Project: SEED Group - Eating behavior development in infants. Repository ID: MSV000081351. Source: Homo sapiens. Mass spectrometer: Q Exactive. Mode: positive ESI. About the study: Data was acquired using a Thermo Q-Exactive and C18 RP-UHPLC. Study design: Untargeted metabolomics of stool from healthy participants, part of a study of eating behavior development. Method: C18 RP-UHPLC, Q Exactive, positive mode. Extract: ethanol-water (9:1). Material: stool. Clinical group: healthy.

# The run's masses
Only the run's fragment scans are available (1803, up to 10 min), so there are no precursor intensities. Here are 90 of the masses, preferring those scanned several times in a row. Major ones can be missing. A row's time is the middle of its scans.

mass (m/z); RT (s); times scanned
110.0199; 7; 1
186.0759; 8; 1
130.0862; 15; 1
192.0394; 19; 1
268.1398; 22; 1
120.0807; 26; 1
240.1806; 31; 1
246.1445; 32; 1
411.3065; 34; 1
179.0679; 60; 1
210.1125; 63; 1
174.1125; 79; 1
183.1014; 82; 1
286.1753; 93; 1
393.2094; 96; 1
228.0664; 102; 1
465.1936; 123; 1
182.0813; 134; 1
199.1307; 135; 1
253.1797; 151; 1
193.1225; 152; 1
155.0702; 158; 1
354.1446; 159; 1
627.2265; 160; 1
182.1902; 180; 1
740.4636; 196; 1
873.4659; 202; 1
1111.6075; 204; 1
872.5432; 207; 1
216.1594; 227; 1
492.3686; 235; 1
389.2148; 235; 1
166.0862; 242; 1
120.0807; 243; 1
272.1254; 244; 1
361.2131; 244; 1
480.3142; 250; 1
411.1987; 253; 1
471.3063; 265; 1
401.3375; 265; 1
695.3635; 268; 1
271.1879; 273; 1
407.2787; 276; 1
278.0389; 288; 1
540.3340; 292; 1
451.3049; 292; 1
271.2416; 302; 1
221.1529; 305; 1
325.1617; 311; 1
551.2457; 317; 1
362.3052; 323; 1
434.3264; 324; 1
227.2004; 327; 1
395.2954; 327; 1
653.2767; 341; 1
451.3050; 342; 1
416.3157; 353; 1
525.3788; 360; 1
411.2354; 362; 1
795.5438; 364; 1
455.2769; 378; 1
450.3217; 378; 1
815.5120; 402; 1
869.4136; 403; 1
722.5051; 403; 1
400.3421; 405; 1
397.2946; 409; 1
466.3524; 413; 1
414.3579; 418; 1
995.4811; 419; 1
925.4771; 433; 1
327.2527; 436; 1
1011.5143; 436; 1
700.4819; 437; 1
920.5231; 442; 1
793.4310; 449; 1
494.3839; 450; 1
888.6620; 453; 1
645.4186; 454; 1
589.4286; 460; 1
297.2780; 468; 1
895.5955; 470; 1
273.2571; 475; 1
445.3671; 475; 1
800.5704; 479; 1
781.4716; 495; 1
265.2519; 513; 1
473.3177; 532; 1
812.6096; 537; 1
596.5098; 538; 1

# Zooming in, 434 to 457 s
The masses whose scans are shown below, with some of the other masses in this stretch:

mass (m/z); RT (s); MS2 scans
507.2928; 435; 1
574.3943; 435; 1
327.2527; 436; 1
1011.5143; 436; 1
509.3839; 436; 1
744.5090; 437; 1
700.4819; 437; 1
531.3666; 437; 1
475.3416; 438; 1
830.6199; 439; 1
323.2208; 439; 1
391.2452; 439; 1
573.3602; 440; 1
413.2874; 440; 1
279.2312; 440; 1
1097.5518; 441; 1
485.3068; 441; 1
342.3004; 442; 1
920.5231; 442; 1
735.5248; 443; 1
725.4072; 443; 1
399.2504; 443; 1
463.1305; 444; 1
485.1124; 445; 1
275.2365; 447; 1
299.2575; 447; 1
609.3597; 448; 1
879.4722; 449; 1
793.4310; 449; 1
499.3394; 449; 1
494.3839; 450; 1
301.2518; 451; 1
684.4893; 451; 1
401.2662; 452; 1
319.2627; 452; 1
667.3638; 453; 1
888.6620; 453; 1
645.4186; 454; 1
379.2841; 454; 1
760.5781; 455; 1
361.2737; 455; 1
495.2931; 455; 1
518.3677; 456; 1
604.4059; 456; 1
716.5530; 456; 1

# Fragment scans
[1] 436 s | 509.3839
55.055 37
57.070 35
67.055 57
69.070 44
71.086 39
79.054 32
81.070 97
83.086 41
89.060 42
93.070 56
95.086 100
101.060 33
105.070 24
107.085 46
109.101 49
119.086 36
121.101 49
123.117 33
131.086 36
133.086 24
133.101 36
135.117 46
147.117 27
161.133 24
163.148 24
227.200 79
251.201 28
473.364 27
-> C30H53O6+; most likely C30H52O6 as [M+H]+. No structure assigned. Confidence 0.94.
Peaks: 55.055: C4H7+; 57.070: C4H9+; 67.055: C5H7+; 69.070: C5H9+; 71.086: C5H11+; 79.054: C6H7+; 81.070: C6H9+; 83.086: C6H11+; 93.070: C7H9+; 95.086: C7H11+; 101.060: C5H9O2+; 105.070: C8H9+; 107.085: C8H11+; 109.101: C8H13+; 119.086: C9H11+; 123.117: C9H15+; 131.086: C10H11+; 133.101: C10H13+; 135.117: C10H15+; 147.117: C11H15+; 161.133: C12H17+; 163.148: C12H19+; 227.200: C14H27O2+; 251.201: C16H27O2+; 473.364: C30H49O4+ (loss of 2 H2O)

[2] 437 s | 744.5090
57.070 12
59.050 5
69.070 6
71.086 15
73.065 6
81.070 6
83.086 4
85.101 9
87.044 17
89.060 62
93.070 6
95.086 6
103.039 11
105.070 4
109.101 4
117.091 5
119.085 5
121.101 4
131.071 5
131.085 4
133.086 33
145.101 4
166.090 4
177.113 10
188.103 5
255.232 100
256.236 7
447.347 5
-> C36H74NO14+; most likely C36H70O14 as [M+NH4]+. No structure assigned. Confidence 0.93.
Peaks: 57.070: C4H9+; 59.050: C3H7O+; 69.070: C5H9+; 71.086: C5H11+; 73.065: C4H9O+; 81.070: C6H9+; 85.101: C6H13+; 87.044: C4H7O2+; 89.060: C4H9O2+; 93.070: C7H9+; 95.086: C7H11+; 103.039: C4H7O3+; 105.070: C8H9+; 117.091: C6H13O2+; 119.085: C9H11+; 131.071: C6H11O3+; 131.085: C10H11+; 133.086: C6H13O3+; 145.101: C11H13+; 177.113: C8H17O4+; 255.232: C16H31O2+
Possible structures for C36H70O14 [M+NH4]+ (probability): CCCCCCCCCCCCCC(=O)OCCOCCOCCOCCOCCOCCOCCOCCOCCOCCOCC(=O)O (in silico) (16%); something else (84%)

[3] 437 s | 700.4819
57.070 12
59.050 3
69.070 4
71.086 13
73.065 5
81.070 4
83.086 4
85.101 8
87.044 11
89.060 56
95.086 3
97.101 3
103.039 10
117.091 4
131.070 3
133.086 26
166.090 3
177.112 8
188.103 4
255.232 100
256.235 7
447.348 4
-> C34H70NO13+; most likely C34H66O13 as [M+NH4]+. No structure assigned. Confidence 0.87.
Peaks: 57.070: C4H9+; 71.086: C5H11+; 73.065: C4H9O+; 85.101: C6H13+; 87.044: C4H7O2+; 89.060: C4H9O2+; 103.039: C4H7O3+; 133.086: C6H13O3+; 177.112: C8H17O4+; 255.232: C16H31O2+
Possible structures for C34H66O13 [M+NH4]+ (probability): CCCCCCCCCCCCCC(=O)OCCOCCOCCOCCOCCOCCOCCOCCOCCOCC(=O)O (in silico) (22%); something else (78%)

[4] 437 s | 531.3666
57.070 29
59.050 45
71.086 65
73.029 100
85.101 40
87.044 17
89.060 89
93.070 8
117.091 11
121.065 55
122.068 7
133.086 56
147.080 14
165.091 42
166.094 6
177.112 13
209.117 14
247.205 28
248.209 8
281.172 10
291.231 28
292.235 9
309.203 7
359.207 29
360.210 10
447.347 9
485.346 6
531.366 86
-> Appears at about the same time as scan 1, and together they fit one molecule, C30H52O6, as [M+H]+ there and [M+Na]+ here. That would make the ion C30H52NaO6+.
Peaks: 57.070: C4H9+; 59.050: C3H7O+; 71.086: C5H11+; 73.029: C3H5O2+; 85.101: C6H13+; 87.044: C4H7O2+; 93.070: C7H9+; 117.091: C6H13O2+; 121.065: C8H9O+; 147.080: C10H11O+; 165.091: C10H13O2+; 209.117: C12H17O3+; 247.205: C17H27O+; 281.172: C14H26NaO4+; 291.231: C19H31O2+; 309.203: C16H30NaO4+; 531.366: C30H52NaO6+ (precursor)

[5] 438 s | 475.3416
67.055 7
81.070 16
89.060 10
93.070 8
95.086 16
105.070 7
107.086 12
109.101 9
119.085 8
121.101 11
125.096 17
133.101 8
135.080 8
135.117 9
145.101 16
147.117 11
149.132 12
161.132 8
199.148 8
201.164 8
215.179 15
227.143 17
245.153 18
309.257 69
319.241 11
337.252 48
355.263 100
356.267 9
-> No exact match. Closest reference: methyl (3alpha)-3-hydroxy-12-oxocholan-24-oate, COC(=O)CCC(C)C1CCC2C3CCC4CC(O)CCC4(C)C3CC(=O)C12C ([M+H]+ 405.2999), shifted by +70.0419 (+C4H6O). That gives C29H46O5 ([M+H]+). The formula is firmer than the structure.
Peaks: 81.070: C6H9+; 93.070: C7H9+; 95.086: C7H11+; 105.070: C8H9+; 107.086: C8H11+; 109.101: C8H13+; 119.085: C9H11+; 133.101: C10H13+; 135.117: C10H15+; 145.101: C11H13+; 147.117: C11H15+; 149.132: C11H17+; 161.132: C12H17+; 199.148: C15H19+; 201.164: C15H21+; 215.179: C16H23+; 227.143: C16H19O+; 245.153: C16H21O2+; 309.257: C23H33+ (loss of C6H14O5); 355.263: C24H35O2+ (loss of C5H12O3)

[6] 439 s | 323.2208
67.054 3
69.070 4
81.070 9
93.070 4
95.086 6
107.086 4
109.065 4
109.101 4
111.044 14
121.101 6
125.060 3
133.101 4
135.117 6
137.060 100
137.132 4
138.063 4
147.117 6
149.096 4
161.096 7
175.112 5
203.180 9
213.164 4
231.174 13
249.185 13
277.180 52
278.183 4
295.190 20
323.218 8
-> C19H31O4+; most likely C19H30O4 as [M+H]+. No structure assigned. Confidence 0.77.
Peaks: 81.070: C6H9+; 95.086: C7H11+; 111.044: C6H7O2+; 135.117: C10H15+ (loss of C9H16O4); 137.060: C8H9O2+ (loss of C11H22O2); 147.117: C11H15+ (loss of C8H16O4); 149.096: C10H13O+ (loss of C9H18O3); 161.096: C11H13O+ (loss of C8H18O3); 175.112: C12H15O+ (loss of C7H16O3); 203.180: C15H23+ (loss of C4H8O4); 231.174: C16H23O+ (loss of C3H8O3); 249.185: C16H25O2+ (loss of C3H6O2); 277.180: C17H25O3+ (loss of C2H6O); 295.190: C17H27O4+ (loss of C2H4); 323.218: C19H31O4+ (precursor)

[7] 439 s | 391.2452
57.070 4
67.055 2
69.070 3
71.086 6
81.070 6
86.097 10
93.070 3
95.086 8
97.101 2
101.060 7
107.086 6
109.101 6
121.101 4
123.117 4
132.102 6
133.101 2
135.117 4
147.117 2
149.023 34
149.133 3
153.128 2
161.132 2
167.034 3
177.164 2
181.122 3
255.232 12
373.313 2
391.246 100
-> Fragments with one fitting formula: 161.132 C12H17+, 153.128 C10H17O+, 149.133 C11H17+, 147.117 C11H15+, 135.117 C10H15+, 133.101 C10H13+, 123.117 C9H15+, 109.101 C8H13+, 107.086 C8H11+, 97.101 C7H13+, 95.086 C7H11+, 93.070 C7H9+, 86.097 C5H12N+, 81.070 C6H9+, 71.086 C5H11+, 69.070 C5H9+, 67.055 C5H7+, 57.070 C4H9+. Often a marker: 86.097 (leucine or isoleucine immonium); isomers are possible.

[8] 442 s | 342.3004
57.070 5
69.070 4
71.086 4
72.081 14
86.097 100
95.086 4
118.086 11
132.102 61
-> Neutral formula C20H39NO3 ([M+H]+); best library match Leu-C14:0, SMILES CCCCCCCCCCCCCC(=O)NC(CC(C)C)C(=O)O. Branching and double-bond position are not determined by this spectrum.
Peaks: 57.070: C4H9+; 69.070: C5H9+; 71.086: C5H11+; 86.097: C5H12N+; 95.086: C7H11+; 132.102: C6H14NO2+

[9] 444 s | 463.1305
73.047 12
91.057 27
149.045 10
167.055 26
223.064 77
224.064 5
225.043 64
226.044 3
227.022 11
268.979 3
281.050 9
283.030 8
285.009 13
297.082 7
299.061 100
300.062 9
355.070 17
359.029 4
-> Likely siloxane background ion. Confidence 0.99.

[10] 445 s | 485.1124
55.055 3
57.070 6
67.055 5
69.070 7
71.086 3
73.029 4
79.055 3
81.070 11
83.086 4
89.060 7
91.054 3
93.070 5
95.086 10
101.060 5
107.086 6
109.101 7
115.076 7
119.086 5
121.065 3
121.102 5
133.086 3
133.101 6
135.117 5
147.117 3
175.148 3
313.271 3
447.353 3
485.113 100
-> Ion formula probably C23H21F3N2NaO3S+. This ion alone may not settle the call. Confidence 0.77.
Peaks: 55.055: C4H7+; 57.070: C4H9+; 67.055: C5H7+; 69.070: C5H9+; 71.086: C5H11+; 73.029: C3H5O2+; 81.070: C6H9+; 83.086: C6H11+; 91.054: C7H7+; 93.070: C7H9+; 95.086: C7H11+; 101.060: C5H9O2+; 109.101: C8H13+; 115.076: C6H11O2+; 133.101: C10H13+; 175.148: C13H19+; 485.113: C23H21F3N2NaO3S+ (precursor)

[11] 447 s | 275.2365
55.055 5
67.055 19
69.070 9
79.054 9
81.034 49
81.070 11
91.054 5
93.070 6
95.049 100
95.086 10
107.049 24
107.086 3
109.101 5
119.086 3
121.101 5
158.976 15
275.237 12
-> Ion formula C19H31O+; adduct and structure open. Confidence 0.99.
Peaks: 55.055: C4H7+; 67.055: C5H7+; 69.070: C5H9+; 79.054: C6H7+ (loss of C13H24O); 81.034: C5H5O+ (loss of C14H26); 81.070: C6H9+ (loss of C13H22O); 91.054: C7H7+ (loss of C12H24O); 93.070: C7H9+ (loss of C12H22O); 95.049: C6H7O+ (loss of C13H24); 95.086: C7H11+ (loss of C12H20O); 107.049: C7H7O+ (loss of C12H24); 109.101: C8H13+ (loss of C11H18O); 275.237: C19H31O+ (precursor)

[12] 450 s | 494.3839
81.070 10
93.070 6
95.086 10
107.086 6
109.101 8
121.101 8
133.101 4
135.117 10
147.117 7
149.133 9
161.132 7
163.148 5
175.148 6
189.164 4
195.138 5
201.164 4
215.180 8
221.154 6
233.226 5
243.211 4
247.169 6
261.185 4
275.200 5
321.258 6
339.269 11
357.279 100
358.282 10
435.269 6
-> C29H52NO5+; most likely C29H48O5 as [M+NH4]+. No structure assigned. Some main peaks are unassigned, so the spectrum may be mixed.

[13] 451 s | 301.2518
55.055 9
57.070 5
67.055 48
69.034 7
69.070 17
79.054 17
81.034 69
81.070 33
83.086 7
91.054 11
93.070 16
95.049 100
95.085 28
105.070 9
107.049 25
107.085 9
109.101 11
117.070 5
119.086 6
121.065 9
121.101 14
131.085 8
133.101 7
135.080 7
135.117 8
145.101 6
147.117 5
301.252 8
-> Ion formula C21H33O+; adduct and structure open. Confidence 0.99.
Peaks: 55.055: C4H7+; 57.070: C4H9+; 67.055: C5H7+; 69.034: C4H5O+; 69.070: C5H9+; 79.054: C6H7+; 81.034: C5H5O+; 81.070: C6H9+; 83.086: C6H11+; 91.054: C7H7+; 93.070: C7H9+; 95.049: C6H7O+; 95.085: C7H11+; 105.070: C8H9+ (loss of C13H24O); 107.049: C7H7O+ (loss of C14H26); 107.085: C8H11+ (loss of C13H22O); 109.101: C8H13+ (loss of C13H20O); 117.070: C9H9+ (loss of C12H24O); 119.086: C9H11+ (loss of C12H22O); 121.065: C8H9O+ (loss of C13H24); 131.085: C10H11+ (loss of C11H22O); 133.101: C10H13+ (loss of C11H20O); 135.080: C9H11O+ (loss of C12H22); 135.117: C10H15+ (loss of C11H18O); 145.101: C11H13+ (loss of C10H20O); 147.117: C11H15+ (loss of C10H18O); 301.252: C21H33O+ (precursor)

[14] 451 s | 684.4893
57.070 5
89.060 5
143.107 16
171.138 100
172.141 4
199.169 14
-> C34H70NO12+; most likely C34H66O12 as [M+NH4]+. No structure assigned. Confidence 0.99.
Peaks: 57.070: C4H9+; 89.060: C4H9O2+; 143.107: C8H15O2+; 171.138: C10H19O2+; 199.169: C12H23O2+
Possible structures for C34H66O12 [M+NH4]+ (probability): CCCCCCCC(=O)OCCOCCOCCOCCOCCOCCOCCOCCOCCOC(=O)CCCCCCC (43%); CCCCCCCCCC(=O)OCCOCCOCCOCCOCCOCCOCCOCCOCCOC(=O)CCCCC (36%); CCCCCCCC(=O)OCCOCCOCCOCCOCCOCCOCCOCCOCCOC(=O)C(CC)CCCC (3%); something else (18%)

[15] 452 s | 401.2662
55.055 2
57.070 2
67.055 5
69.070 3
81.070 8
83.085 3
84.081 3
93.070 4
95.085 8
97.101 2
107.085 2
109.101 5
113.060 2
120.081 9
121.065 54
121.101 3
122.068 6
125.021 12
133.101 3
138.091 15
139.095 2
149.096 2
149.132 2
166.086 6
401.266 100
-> Fragments with one fitting formula: 120.081 C8H10N+, 109.101 C8H13+, 95.085 C7H11+, 93.070 C7H9+, 84.081 C5H10N+, 83.085 C6H11+, 81.070 C6H9+, 69.070 C5H9+, 67.055 C5H7+. Often a marker: 120.081 (phenylalanine immonium); isomers are possible.

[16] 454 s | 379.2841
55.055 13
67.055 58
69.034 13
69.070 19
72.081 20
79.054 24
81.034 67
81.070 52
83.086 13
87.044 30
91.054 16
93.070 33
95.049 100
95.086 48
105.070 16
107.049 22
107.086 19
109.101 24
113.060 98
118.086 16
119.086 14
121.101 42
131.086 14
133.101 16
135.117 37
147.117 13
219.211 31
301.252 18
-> Ion formula probably C23H39O4+. Confidence 0.51.
Peaks: 55.055: C4H7+; 67.055: C5H7+; 69.034: C4H5O+; 69.070: C5H9+; 79.054: C6H7+; 81.034: C5H5O+; 81.070: C6H9+; 83.086: C6H11+; 87.044: C4H7O2+; 91.054: C7H7+; 93.070: C7H9+; 95.049: C6H7O+; 95.086: C7H11+; 105.070: C8H9+; 107.049: C7H7O+; 107.086: C8H11+; 109.101: C8H13+; 113.060: C6H9O2+; 119.086: C9H11+; 131.086: C10H11+; 133.101: C10H13+; 135.117: C10H15+; 147.117: C11H15+; 219.211: C16H27+ (loss of C7H12O4); 301.252: C21H33O+ (loss of C2H6O3)
Possible structures for C23H38O4 [M+H]+ (probability): Persenone A, CCCCCC=CCC=CCCCCCC=CC(=O)CC(O)COC(C)=O (20%); something else (80%)

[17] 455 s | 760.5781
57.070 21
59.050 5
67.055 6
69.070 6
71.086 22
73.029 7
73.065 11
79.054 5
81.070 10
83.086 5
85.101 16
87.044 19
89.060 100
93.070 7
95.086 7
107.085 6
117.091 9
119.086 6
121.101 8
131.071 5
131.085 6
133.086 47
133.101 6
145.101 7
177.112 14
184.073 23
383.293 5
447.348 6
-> C38H82NO13+; most likely C38H78O13 as [M+NH4]+. No structure assigned. Confidence 0.93. Class: Organooxygen compounds.
Peaks: 57.070: C4H9+; 59.050: C3H7O+; 67.055: C5H7+; 69.070: C5H9+; 71.086: C5H11+; 73.029: C3H5O2+; 73.065: C4H9O+; 79.054: C6H7+; 81.070: C6H9+; 83.086: C6H11+; 85.101: C6H13+; 87.044: C4H7O2+; 89.060: C4H9O2+; 93.070: C7H9+; 95.086: C7H11+; 107.085: C8H11+; 117.091: C6H13O2+; 119.086: C9H11+; 131.071: C6H11O3+; 131.085: C10H11+; 133.086: C6H13O3+; 133.101: C10H13+; 145.101: C11H13+; 177.112: C8H17O4+; 383.293: C26H39O2+
Possible structures for C38H78O13 [M+NH4]+ (probability): CCCCCCCCCCCCCCOCCOCCOCCOCCOCCOCCOCCOCCOCCOCCOCCOCCO (52%); something else (48%)

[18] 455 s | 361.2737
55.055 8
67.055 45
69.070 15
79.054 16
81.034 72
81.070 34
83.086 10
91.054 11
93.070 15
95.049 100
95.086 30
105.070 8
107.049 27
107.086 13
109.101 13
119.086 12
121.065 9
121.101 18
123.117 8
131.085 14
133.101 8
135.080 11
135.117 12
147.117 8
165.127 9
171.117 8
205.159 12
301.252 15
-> Ion formula C23H37O3+; adduct and structure open. Confidence 0.99.
Peaks: 55.055: C4H7+; 67.055: C5H7+; 69.070: C5H9+; 79.054: C6H7+; 81.034: C5H5O+; 81.070: C6H9+; 83.086: C6H11+; 91.054: C7H7+; 93.070: C7H9+; 95.049: C6H7O+; 95.086: C7H11+; 105.070: C8H9+; 107.049: C7H7O+; 107.086: C8H11+; 109.101: C8H13+; 119.086: C9H11+; 121.065: C8H9O+; 123.117: C9H15+; 131.085: C10H11+; 133.101: C10H13+; 135.080: C9H11O+; 135.117: C10H15+; 147.117: C11H15+; 165.127: C11H17O+ (loss of C12H20O2); 171.117: C13H15+ (loss of C10H22O3); 205.159: C14H21O+ (loss of C9H16O2); 301.252: C21H33O+ (loss of C2H4O2)

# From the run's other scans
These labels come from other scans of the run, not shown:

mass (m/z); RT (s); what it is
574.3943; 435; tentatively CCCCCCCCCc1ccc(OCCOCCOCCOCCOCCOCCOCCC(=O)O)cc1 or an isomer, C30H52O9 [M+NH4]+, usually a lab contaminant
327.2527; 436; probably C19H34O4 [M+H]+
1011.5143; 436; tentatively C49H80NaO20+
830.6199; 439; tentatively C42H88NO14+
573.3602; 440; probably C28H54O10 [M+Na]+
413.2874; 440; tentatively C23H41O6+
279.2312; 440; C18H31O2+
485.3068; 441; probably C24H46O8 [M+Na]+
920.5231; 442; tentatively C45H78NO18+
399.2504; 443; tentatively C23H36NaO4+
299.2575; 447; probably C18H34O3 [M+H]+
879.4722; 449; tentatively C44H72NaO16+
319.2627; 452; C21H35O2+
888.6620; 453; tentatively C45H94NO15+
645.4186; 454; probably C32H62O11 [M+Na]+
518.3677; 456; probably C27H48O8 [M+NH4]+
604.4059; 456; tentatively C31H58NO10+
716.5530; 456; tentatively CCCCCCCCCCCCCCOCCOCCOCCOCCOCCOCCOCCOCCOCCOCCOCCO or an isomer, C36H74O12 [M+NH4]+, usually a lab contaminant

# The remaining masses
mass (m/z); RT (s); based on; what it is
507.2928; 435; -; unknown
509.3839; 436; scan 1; probably C30H52O6 [M+H]+
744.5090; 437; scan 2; probably C36H70O14 [M+NH4]+
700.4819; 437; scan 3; probably C34H66O13 [M+NH4]+
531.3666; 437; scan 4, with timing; probably [M+Na]+ of the molecule that gives 509.3839 (C30H52O6)
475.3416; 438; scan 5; probably C29H46O5 [M+H]+
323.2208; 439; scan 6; probably C19H30O4 [M+H]+
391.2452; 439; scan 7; unknown
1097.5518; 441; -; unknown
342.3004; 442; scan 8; putatively Leu-C14:0 or an isomer, C20H39NO3 [M+H]+
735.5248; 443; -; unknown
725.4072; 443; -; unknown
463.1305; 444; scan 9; probably a siloxane background ion
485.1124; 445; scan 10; tentatively C23H21F3N2NaO3S+
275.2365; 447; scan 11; C19H31O+
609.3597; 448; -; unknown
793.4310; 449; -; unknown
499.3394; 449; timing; probably [M+Na]+ of the molecule that gives 494.3839 (C29H48O5)
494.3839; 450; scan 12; probably C29H48O5 [M+NH4]+ (the spectrum may be mixed)
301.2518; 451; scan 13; C21H33O+
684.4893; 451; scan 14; probably C34H66O12 [M+NH4]+
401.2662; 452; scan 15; unknown
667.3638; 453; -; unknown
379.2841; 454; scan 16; tentatively C23H39O4+
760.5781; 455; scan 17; probably C38H78O13 [M+NH4]+
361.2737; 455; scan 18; C23H37O3+
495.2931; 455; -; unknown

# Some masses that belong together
- At 436 s, 2 masses probably come from one molecule, C30H52O6: 509.3839 [M+H]+ and 531.3666 [M+Na]+.
- At 450 s, 2 masses probably come from one molecule, C29H48O5: 494.3839 [M+NH4]+ and 499.3394 [M+Na]+.